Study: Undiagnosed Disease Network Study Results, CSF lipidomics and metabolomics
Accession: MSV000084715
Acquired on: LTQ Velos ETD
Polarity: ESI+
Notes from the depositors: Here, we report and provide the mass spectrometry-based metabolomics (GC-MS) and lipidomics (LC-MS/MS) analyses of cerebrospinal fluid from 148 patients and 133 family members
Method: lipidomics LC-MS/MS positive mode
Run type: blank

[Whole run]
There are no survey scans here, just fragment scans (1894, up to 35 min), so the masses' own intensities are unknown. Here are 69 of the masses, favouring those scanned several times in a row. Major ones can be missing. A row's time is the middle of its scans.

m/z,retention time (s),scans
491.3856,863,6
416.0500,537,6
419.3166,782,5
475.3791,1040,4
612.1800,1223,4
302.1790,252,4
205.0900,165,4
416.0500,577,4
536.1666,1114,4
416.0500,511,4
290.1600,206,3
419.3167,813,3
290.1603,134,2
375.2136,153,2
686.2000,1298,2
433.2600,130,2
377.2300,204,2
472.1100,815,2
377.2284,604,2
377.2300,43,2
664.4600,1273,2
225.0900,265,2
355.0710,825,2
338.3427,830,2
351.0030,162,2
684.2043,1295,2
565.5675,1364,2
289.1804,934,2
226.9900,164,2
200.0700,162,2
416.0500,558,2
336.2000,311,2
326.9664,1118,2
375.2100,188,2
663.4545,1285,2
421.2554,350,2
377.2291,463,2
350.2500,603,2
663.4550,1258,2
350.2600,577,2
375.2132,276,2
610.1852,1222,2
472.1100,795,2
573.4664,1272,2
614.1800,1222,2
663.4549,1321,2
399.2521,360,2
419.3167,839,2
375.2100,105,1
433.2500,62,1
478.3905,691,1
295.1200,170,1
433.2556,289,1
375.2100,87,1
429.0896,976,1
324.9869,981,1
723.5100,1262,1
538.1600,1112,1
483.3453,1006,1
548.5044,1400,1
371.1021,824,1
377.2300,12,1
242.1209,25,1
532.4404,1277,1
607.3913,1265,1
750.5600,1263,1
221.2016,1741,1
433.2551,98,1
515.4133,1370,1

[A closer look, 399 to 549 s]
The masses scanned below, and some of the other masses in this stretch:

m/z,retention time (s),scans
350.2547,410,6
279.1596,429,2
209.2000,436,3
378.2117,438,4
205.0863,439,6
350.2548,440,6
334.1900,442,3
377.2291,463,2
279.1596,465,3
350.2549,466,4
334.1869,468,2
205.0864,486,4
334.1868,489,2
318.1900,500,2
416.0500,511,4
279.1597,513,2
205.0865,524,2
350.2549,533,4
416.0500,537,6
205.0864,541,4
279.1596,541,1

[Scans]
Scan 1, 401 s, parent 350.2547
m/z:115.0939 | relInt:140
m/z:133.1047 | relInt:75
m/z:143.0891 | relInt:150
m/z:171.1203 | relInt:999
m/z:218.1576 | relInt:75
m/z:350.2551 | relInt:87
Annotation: Formula candidates: C21H36NOS+, score 0.14.

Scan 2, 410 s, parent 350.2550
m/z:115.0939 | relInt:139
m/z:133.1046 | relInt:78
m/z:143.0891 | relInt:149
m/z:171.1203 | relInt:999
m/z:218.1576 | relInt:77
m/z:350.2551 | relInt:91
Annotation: Formula candidates: C18H40NOS2+, score 0.13.

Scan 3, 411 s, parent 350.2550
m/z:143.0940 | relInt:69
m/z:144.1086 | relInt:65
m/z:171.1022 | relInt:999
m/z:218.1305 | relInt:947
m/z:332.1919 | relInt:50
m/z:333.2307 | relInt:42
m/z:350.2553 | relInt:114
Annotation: Formula candidates: C17H36NO6+, score 0.57. If right, neutral C17H32O6, [M+NH4]+. Under C17H36NO6+: assigned product ions: 333.2307 C17H33O6+, 171.1022 C9H15O3+.

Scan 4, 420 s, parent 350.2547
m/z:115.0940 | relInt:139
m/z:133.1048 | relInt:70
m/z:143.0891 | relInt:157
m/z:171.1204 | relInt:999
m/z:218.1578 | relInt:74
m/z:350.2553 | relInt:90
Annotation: Formula candidates: C21H36NOS+, score 0.17.

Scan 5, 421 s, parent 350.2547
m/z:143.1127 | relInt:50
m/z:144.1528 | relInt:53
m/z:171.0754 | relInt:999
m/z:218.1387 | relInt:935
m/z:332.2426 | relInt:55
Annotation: Not annotated.

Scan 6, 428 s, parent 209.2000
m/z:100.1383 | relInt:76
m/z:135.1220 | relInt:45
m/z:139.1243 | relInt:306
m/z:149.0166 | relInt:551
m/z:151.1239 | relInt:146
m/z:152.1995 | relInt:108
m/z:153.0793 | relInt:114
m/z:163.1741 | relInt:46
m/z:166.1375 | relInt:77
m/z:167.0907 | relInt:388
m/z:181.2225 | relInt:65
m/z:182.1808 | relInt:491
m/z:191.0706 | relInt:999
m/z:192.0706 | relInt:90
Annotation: No confident match or formula.

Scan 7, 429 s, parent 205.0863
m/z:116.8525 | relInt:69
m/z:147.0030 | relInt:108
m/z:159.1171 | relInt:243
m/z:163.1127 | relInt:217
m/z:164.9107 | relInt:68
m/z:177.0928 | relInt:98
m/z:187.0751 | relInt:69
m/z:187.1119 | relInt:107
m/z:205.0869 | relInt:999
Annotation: Best ion formula, uncertain: C12H13O3+. A better scan would help confirm this.

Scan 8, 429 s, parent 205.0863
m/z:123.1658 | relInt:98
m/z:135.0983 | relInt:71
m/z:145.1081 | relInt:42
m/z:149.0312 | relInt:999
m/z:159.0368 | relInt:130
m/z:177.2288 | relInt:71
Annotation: Best ion formula, uncertain: C12H13O3+. A better scan would help confirm this. Much of the strong signal is not assigned to this ion.

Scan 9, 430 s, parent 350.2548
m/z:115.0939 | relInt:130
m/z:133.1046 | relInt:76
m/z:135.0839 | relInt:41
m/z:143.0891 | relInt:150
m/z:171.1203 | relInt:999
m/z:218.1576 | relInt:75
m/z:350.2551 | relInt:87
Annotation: Formula candidates: C18H40NOS2+, score 0.14.

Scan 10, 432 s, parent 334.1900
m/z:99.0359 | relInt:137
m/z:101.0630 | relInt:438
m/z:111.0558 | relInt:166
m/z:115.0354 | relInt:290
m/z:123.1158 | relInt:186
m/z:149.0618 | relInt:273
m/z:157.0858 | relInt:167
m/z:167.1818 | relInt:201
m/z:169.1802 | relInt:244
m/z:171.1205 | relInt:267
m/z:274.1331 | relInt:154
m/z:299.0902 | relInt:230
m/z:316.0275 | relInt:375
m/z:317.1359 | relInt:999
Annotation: Fragments with one fitting formula: 111.0558 C5H7N2O+.

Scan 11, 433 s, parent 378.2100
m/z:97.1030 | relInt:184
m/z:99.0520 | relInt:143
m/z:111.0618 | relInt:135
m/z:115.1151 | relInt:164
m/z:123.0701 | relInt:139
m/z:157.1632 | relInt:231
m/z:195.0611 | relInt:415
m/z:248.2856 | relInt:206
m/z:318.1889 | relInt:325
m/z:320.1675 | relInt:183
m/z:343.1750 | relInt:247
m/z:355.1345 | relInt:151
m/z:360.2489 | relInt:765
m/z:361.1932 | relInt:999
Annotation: Precursor loses H2O + NH3 to 343.1750, C2H4O2 to 318.1889.

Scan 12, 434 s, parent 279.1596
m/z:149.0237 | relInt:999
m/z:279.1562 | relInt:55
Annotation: Ion C16H23O4+, likely [M+H]+ of C16H22O4; structure open. A better scan would help confirm this. Confidence 0.93.
Annotated peaks:
- 149.0237 = C8H5O3+
- 279.1562 = C16H23O4+ precursor

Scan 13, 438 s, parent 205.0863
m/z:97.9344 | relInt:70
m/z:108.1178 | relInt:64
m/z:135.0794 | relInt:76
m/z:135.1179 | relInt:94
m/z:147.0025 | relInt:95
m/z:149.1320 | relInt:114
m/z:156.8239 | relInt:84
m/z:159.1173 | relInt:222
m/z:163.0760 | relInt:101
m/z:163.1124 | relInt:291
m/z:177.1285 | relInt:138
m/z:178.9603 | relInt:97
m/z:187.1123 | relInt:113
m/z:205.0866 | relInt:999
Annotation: Best ion formula, uncertain: C12H13O3+. A better scan would help confirm this.

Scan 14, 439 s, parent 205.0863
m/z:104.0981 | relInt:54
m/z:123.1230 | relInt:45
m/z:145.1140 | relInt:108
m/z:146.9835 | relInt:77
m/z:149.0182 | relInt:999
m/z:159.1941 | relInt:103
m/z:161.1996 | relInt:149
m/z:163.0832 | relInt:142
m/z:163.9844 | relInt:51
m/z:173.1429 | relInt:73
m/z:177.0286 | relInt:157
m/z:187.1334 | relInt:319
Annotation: The ion is C12H13O3+. A better scan would help confirm this. Much of the strong signal is not assigned to this ion.

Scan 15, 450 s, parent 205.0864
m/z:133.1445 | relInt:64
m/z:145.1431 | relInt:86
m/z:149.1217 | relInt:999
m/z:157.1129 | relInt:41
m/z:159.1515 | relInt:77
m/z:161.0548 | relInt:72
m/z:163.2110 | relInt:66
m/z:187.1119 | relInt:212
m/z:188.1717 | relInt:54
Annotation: Best ion formula, uncertain: C12H13O3+. A better scan would help confirm this. Much of the strong signal is not assigned to this ion.

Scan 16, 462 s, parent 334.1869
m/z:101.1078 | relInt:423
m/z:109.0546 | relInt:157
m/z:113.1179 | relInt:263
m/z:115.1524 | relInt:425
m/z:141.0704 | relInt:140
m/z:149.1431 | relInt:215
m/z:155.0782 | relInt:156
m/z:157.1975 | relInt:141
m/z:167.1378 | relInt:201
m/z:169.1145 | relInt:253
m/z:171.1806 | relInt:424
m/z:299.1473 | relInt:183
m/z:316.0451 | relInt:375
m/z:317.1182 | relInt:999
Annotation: Fragments with one fitting formula: 141.0704 C11H9+, 101.1078 C5H13N2+.

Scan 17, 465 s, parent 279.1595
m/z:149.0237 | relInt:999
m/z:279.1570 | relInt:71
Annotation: [M+H]+ of C16H22O4; a weak lead is Dibutyl phthalate, CCCCOC(=O)c1ccccc1C(=O)OCCCC or something close to it. Confidence 0.52.
Annotated peaks:
- 149.0237 = C8H5O3+
- 279.1570 = C16H23O4+ precursor

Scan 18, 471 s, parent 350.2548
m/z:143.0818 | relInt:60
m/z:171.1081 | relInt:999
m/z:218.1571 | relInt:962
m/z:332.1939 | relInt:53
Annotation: Formula candidates: C21H36NOS+, score 0.12.

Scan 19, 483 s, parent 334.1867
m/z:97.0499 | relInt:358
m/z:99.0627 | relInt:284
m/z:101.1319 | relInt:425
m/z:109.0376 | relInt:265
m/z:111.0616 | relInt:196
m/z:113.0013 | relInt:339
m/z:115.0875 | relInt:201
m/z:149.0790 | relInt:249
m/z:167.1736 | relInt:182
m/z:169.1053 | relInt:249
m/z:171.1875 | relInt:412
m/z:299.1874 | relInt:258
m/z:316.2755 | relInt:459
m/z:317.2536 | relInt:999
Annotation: Fragments with one fitting formula: 171.1875 C10H23N2+, 115.0875 C5H11N2O+, 101.1319 C7H17+, 97.0499 C3H5N4+.

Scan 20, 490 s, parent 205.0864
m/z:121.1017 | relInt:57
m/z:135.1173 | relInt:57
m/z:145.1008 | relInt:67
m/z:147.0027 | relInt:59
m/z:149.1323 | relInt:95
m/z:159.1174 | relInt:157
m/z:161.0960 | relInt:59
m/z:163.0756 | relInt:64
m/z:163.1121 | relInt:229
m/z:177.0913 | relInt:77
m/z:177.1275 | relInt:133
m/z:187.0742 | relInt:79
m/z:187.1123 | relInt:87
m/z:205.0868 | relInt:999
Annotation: Best ion formula, uncertain: C12H13O3+. A better scan would help confirm this.

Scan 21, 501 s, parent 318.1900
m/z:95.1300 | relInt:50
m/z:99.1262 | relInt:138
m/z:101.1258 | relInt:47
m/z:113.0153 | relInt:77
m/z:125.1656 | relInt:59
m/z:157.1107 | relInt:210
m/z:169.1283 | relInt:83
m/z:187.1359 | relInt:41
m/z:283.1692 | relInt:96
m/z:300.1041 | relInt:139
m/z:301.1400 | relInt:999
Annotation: The ion is C15H28NO6+. A better scan would help confirm this. Much of the strong signal is not assigned to this ion.

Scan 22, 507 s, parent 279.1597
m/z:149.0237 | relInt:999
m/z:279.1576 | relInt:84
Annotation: Ion C16H23O4+, likely [M+H]+ of C16H22O4; structure open. Confidence 0.87.
Annotated peaks:
- 149.0237 = C8H5O3+
- 279.1576 = C16H23O4+ precursor
Possible structures for C16H22O4 [M+H]+ (probability):
- Diisobutyl phthalate, CC(C)COC(=O)c1ccccc1C(=O)OCC(C)C (0.16)
- Dibutyl phthalate, CCCCOC(=O)c1ccccc1C(=O)OCCCC (0.07)
- Octyl hydrogen phthalate, CCCCCCCCOC(=O)c1ccccc1C(=O)O (0.06)
- something else (0.71)

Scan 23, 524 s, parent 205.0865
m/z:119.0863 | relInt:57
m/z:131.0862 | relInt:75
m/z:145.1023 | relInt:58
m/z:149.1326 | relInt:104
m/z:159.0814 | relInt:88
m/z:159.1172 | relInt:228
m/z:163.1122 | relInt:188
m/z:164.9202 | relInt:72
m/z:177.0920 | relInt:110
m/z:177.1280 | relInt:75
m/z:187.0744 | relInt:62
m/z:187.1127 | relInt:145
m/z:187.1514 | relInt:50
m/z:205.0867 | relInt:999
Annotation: Best ion formula, uncertain: C12H13O3+. A better scan would help confirm this.

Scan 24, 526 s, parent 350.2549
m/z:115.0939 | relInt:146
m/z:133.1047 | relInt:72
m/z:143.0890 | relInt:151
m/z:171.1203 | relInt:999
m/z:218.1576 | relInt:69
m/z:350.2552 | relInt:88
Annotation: Formula candidates: C18H40NOS2+, score 0.13.

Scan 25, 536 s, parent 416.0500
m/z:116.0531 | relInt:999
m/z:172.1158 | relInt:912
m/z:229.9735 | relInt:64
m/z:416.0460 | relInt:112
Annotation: Formula candidates: C12H18NO13S+, score 0.09.

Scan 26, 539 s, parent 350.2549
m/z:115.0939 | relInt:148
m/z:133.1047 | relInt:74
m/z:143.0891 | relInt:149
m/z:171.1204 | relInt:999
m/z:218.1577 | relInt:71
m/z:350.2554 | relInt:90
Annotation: Formula candidates: C18H40NOS2+, score 0.10.

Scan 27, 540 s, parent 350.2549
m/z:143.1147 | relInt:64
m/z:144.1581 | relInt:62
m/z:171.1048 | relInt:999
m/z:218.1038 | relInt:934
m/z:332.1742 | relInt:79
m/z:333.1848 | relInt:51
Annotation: No annotation.

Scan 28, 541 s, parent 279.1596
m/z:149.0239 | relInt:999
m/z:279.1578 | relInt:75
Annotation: Ion C16H23O4+, likely [M+H]+ of C16H22O4; structure open. Confidence 0.97. Likely class: Benzene and substituted derivatives.
Annotated peaks:
- 149.0239 = C8H5O3+
- 279.1578 = C16H23O4+ precursor

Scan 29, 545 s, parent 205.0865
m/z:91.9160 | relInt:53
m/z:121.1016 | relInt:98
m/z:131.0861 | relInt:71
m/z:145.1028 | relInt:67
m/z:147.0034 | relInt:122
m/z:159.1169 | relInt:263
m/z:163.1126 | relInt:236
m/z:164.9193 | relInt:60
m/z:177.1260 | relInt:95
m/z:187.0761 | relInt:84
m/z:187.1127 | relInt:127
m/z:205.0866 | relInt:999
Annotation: Best ion formula, uncertain: C12H13O3+. A better scan would help confirm this.

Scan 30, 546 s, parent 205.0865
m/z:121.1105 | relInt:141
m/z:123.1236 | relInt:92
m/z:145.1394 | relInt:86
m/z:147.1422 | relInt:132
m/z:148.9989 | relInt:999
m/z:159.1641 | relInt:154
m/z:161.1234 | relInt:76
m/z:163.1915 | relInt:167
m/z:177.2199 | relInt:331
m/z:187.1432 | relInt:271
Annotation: Best ion formula, uncertain: C12H13O3+. A better scan would help confirm this. Much of the strong signal is not assigned to this ion.

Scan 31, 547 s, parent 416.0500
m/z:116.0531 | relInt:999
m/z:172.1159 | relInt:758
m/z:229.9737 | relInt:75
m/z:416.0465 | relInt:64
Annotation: Formula candidates: C12H18NO13S+, score 0.10.

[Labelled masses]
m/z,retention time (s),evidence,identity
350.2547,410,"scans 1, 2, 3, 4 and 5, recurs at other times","unassigned (perhaps background, or a peak's tail)"
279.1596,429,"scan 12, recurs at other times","probably C16H22O4 [M+H]+ (perhaps background, or a peak's tail)"
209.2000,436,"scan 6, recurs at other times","unassigned (perhaps background, or a peak's tail)"
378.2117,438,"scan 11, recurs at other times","unassigned (perhaps background, or a peak's tail)"
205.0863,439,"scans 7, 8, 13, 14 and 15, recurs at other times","tentatively C12H13O3+ (perhaps background, or a peak's tail)"
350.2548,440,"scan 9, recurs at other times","unassigned (perhaps background, or a peak's tail)"
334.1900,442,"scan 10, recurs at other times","unassigned (perhaps background, or a peak's tail)"
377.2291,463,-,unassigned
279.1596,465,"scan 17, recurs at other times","tentatively Dibutyl phthalate or an isomer, C16H22O4 [M+H]+, usually a lab contaminant (perhaps background, or a peak's tail)"
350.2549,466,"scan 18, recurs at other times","unassigned (perhaps background, or a peak's tail)"
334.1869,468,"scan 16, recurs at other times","unassigned (perhaps background, or a peak's tail)"
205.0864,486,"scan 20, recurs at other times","tentatively C12H13O3+ (perhaps background, or a peak's tail)"
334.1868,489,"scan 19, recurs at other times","unassigned (perhaps background, or a peak's tail)"
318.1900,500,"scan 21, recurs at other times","probably C15H28NO6+ (the spectrum may be mixed) (perhaps background, or a peak's tail)"
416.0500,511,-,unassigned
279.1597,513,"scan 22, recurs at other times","probably C16H22O4 [M+H]+ (perhaps background, or a peak's tail)"
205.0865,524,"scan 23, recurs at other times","tentatively C12H13O3+ (perhaps background, or a peak's tail)"
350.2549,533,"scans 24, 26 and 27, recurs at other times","unassigned (perhaps background, or a peak's tail)"
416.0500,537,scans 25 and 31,unassigned
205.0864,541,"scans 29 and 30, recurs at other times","tentatively C12H13O3+ (perhaps background, or a peak's tail)"
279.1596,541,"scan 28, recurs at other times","probably C16H22O4 [M+H]+ (perhaps background, or a peak's tail)"